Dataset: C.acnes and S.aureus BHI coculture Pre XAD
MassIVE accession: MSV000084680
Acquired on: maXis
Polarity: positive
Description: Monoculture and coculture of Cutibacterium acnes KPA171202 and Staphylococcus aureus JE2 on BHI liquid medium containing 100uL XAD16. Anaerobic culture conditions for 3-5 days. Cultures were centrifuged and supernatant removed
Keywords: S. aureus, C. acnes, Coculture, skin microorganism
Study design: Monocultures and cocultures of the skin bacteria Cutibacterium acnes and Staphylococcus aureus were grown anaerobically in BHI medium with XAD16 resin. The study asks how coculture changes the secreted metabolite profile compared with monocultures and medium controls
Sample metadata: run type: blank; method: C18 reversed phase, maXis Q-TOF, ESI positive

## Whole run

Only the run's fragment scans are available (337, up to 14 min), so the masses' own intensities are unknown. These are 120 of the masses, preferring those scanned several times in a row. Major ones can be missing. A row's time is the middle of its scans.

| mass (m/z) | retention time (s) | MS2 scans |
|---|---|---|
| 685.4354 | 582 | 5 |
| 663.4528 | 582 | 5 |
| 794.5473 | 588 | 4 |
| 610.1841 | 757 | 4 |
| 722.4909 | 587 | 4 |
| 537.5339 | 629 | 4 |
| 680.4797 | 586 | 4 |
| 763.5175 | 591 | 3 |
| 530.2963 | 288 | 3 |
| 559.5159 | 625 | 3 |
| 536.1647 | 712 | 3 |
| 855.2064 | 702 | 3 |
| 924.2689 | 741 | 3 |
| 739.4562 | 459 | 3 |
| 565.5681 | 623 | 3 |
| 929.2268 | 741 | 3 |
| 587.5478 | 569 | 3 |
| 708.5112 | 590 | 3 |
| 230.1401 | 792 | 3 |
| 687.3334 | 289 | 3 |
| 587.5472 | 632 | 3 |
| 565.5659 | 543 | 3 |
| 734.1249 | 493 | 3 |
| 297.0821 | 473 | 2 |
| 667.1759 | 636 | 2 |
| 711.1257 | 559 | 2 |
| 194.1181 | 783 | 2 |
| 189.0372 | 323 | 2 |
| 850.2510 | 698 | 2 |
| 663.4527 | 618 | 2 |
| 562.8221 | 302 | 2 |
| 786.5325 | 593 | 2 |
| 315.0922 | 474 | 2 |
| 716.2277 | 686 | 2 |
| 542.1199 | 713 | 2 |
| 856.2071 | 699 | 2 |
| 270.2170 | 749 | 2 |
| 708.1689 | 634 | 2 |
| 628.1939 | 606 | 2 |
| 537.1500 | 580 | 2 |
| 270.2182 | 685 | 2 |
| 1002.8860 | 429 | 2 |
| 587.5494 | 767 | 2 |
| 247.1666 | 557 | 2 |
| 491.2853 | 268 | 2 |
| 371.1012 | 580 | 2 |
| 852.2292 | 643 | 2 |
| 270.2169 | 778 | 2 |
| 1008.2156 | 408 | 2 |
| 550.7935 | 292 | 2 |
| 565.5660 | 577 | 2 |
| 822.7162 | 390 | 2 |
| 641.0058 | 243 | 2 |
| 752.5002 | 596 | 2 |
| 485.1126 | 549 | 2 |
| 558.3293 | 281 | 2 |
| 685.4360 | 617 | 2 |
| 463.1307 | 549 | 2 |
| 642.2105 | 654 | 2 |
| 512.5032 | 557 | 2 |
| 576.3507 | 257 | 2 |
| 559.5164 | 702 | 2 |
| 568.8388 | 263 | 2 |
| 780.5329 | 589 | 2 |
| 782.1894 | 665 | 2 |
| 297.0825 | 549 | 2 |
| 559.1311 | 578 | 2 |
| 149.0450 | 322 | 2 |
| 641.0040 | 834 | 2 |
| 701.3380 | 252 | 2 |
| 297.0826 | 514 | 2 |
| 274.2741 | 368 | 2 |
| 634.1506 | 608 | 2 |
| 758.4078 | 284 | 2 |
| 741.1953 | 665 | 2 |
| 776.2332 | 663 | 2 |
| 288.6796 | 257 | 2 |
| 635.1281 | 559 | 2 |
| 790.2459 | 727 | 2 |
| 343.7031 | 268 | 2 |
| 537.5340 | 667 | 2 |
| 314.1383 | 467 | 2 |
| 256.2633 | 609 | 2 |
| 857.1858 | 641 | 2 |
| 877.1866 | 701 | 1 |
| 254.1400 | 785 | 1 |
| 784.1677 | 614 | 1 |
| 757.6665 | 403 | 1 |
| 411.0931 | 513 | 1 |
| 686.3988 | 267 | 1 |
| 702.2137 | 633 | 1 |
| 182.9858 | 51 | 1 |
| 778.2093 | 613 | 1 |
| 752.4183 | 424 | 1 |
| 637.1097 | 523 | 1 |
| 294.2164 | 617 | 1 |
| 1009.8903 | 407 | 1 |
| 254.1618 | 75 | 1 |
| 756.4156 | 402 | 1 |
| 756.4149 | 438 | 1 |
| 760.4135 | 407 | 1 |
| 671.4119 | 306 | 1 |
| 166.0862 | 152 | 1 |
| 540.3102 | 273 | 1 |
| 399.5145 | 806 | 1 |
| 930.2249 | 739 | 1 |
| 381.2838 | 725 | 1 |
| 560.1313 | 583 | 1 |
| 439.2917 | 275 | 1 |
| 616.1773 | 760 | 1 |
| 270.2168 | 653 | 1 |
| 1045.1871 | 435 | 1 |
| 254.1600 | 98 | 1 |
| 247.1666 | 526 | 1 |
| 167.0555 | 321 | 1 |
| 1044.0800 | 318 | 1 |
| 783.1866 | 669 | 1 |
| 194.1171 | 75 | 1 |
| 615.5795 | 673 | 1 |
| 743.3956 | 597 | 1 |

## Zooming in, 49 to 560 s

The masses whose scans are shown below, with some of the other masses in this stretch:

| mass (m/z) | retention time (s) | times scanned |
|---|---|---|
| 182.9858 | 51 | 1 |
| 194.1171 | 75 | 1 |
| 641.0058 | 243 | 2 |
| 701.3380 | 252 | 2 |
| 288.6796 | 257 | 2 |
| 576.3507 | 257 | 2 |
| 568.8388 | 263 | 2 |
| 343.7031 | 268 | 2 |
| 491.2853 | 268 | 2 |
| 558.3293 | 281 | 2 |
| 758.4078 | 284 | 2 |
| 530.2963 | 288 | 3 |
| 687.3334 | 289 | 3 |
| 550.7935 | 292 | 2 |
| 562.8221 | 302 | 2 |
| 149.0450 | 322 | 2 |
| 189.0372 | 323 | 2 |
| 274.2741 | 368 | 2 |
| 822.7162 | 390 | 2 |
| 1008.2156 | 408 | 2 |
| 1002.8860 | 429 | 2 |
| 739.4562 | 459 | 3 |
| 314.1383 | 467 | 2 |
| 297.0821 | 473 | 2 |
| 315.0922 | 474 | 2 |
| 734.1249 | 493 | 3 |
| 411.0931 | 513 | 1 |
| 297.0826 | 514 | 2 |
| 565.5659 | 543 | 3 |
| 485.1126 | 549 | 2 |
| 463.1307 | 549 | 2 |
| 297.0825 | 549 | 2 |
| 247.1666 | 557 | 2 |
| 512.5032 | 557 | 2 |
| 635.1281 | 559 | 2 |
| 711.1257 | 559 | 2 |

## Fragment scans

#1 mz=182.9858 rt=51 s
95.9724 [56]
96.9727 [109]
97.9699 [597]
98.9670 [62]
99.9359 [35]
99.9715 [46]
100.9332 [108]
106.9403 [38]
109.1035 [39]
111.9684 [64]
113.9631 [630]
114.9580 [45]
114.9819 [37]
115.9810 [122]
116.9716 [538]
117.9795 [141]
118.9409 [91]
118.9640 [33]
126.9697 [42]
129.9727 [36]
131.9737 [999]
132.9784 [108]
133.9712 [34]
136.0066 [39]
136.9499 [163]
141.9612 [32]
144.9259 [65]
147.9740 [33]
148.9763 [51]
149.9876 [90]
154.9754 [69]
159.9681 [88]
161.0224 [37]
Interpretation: Likely inorganic or metal-containing ion.

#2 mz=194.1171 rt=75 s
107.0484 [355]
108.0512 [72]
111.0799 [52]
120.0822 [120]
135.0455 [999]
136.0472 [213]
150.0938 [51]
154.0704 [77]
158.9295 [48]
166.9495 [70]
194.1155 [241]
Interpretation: Composition C11H16NO2+; not identified further. This scan alone may not settle the call.

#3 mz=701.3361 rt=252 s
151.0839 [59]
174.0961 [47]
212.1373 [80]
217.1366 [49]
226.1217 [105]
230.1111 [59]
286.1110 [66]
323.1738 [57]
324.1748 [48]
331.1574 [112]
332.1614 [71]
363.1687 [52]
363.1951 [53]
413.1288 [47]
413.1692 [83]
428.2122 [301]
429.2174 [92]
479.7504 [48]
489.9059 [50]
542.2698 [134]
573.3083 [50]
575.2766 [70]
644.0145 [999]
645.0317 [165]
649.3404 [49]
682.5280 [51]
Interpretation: Best ion formula, uncertain: C37H43F2N8O4+. Much of the strong signal is not assigned to this ion.

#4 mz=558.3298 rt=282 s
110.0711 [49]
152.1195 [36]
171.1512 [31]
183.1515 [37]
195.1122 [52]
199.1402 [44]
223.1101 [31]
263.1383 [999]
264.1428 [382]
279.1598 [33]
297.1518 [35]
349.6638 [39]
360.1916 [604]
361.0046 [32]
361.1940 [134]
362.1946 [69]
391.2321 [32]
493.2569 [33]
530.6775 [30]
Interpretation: Likely CC(C)C(N)C(=O)NC(C(=O)N1CCCC1C(=O)N1CCCC1C(=O)NC(Cc1ccccc1)C(=O)O)C(C)C or a close isomer (C29H43N5O6, [M+H]+).
Peak assignments:
  110.0711 C5H8N3+
  195.1122 C10H15N2O2+
  263.1383 C14H19N2O3+
  360.1916 C19H26N3O4+ (C10H18N2O2 lost)

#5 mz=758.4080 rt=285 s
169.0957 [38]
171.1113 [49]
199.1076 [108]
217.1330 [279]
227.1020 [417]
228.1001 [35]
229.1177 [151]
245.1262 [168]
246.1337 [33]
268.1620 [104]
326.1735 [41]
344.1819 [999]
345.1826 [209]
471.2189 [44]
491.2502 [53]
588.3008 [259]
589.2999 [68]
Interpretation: C37H56N7O10+; most likely C37H55N7O10 as [M+H]+. No structure assigned.
Peak assignments:
  199.1076 C9H15N2O3+
  217.1330 C13H17N2O+
  227.1020 C10H15N2O4+
  229.1177 C10H17N2O4+
  268.1620 C8H22N5O5+
  471.2189 C19H31N6O8+
  491.2502 C24H35N4O7+
Ranked candidates for C37H55N7O10 [M+H]+:
  CC(NC(=O)C(N)C(C)C)C(=O)N1CCCC1C(=O)NC(Cc1ccccc1)C(=O)N1CCCC1C(=O)NC(CCC(=O)O)C(=O)NC(C(=O)O)C(C)C (in silico) 0.22
  something else 0.78

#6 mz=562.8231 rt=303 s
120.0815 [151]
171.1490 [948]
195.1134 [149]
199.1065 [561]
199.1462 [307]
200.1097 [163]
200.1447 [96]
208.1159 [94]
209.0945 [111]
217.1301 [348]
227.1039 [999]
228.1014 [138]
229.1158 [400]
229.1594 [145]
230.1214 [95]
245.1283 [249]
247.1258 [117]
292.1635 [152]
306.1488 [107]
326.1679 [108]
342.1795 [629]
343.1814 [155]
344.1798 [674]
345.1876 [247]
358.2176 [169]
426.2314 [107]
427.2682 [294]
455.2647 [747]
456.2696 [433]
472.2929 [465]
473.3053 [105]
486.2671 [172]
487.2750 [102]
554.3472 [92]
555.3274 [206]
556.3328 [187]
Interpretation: Low-mass fragments fit 120.0815 C8H10N+.

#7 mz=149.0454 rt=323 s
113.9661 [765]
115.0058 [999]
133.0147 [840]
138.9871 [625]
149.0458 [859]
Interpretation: Best ion formula, uncertain: C6H13S2+. Much of the strong signal is not assigned to this ion.

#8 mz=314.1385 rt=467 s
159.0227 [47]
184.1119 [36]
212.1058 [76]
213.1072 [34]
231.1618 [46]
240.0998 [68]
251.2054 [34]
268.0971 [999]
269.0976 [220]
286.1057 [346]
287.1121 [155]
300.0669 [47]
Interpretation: Likely Coumarin 314, CCOC(=O)c1cc2cc3c4c(c2oc1=O)CCCN4CCC3 (C18H19NO4, [M+H]+). This scan alone may not settle the call.
Peak assignments:
  268.0971 C16H14NO3+ (C2H6O lost)
Ranked candidates for C18H19NO4 [M+H]+:
  Coumarin 314, CCOC(=O)c1cc2cc3c4c(c2oc1=O)CCCN4CCC3 0.84
  something else 0.16

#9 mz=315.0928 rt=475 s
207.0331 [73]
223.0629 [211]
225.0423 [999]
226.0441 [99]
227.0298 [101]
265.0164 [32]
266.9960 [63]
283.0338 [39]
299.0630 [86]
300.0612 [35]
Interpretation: Likely siloxane background ion.

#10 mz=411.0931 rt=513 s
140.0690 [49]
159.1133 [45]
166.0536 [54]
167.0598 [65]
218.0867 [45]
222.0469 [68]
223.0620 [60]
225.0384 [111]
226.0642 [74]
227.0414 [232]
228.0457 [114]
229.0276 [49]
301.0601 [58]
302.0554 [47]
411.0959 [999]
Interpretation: Unknown.

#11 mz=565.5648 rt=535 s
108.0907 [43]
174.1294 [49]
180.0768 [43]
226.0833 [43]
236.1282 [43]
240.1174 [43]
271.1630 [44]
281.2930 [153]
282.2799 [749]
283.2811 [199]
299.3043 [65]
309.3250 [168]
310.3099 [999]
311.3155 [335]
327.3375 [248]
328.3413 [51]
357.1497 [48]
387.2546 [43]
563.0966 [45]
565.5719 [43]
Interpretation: Likely N-[2-(hexadecanoylamino)ethyl]octadecanamide, CCCCCCCCCCCCCCCCCC(=O)NCCNC(=O)CCCCCCCCCCCCCCC or a close isomer (C36H72N2O2, [M+H]+). This scan alone may not settle the call.
Peak assignments:
  282.2799 C18H36NO+
  299.3043 C18H39N2O+
  309.3250 C20H41N2+
  310.3099 C20H40NO+
  327.3375 C20H43N2O+
  565.5719 C36H73N2O2+ precursor

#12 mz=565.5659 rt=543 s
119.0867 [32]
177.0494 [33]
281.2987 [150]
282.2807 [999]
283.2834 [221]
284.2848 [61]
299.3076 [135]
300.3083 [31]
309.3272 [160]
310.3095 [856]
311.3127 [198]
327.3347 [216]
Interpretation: Composition C36H73N2O2+; not identified further. This scan alone may not settle the call.

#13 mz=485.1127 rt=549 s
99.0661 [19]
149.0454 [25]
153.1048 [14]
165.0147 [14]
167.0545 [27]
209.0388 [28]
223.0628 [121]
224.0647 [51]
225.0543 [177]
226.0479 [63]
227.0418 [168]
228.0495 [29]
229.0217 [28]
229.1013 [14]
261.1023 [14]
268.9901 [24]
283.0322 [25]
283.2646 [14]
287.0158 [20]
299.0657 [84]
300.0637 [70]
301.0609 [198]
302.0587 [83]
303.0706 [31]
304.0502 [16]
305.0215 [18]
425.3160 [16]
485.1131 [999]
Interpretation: Likely siloxane background ion.

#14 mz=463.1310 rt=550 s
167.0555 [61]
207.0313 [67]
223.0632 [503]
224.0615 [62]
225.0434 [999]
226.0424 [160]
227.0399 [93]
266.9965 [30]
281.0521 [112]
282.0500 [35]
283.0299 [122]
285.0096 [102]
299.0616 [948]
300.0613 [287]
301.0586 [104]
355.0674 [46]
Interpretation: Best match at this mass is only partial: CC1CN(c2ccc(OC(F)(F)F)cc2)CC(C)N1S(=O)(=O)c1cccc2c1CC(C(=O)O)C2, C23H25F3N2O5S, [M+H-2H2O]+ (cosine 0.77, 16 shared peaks).

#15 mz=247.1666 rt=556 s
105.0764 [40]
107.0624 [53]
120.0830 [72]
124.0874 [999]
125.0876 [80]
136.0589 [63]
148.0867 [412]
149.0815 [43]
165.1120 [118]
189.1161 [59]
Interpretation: Best ion formula, uncertain: C12H19N6+.
Peak assignments:
  124.0874 C6H10N3+ (C6H9N3 lost)
  148.0867 C8H10N3+ (C4H9N3 lost)
  149.0815 C7H9N4+ (C5H10N2 lost)

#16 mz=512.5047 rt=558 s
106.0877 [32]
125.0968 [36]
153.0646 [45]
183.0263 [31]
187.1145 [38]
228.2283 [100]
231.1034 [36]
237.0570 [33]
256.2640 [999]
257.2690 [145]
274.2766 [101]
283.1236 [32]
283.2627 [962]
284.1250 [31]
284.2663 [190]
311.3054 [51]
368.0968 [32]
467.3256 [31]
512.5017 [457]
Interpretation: Best ion formula, uncertain: C32H66NO3+. This scan alone may not settle the call.
Peak assignments:
  256.2640 C16H34NO+
  283.2627 C18H35O2+
  512.5017 C32H66NO3+ precursor

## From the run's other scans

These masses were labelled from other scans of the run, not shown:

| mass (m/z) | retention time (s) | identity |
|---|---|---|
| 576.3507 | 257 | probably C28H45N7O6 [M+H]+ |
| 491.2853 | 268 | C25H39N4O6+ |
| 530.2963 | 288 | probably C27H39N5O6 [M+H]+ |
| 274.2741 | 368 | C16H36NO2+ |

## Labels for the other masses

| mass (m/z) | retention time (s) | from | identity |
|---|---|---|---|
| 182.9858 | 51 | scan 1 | probably an inorganic or metal-containing ion |
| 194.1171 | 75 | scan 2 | probably C11H16NO2+ |
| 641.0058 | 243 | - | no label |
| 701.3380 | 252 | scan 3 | tentatively C37H43F2N8O4+ (the spectrum may be mixed) |
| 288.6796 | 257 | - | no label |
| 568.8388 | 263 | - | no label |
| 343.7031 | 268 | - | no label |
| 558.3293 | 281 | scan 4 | likely CC(C)C(N)C(=O)NC(C(=O)N1CCCC1C(=O)N1CCCC1C(=O)NC(Cc1ccccc1)C(=O)O)C(C)C or an isomer, C29H43N5O6 [M+H]+ |
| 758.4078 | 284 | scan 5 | probably C37H55N7O10 [M+H]+ |
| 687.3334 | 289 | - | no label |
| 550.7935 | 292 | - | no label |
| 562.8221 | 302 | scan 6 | no label |
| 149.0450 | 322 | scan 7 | tentatively C6H13S2+ (the spectrum may be mixed) |
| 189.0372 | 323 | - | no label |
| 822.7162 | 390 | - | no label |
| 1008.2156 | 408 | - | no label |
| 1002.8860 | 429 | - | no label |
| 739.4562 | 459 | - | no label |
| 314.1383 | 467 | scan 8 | likely Coumarin 314, C18H19NO4 [M+H]+, usually a lab contaminant |
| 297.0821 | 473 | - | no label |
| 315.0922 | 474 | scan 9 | probably a siloxane background ion |
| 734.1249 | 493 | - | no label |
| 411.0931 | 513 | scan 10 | no label |
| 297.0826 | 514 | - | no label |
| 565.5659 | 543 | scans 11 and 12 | likely N-[2-(hexadecanoylamino)ethyl]octadecanamide or an isomer, C36H72N2O2 [M+H]+, usually a lab contaminant |
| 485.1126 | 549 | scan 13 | probably a siloxane background ion |
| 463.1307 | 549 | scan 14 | no label |
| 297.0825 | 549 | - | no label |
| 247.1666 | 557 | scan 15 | tentatively C12H19N6+ |
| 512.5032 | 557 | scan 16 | tentatively C32H66NO3+ |
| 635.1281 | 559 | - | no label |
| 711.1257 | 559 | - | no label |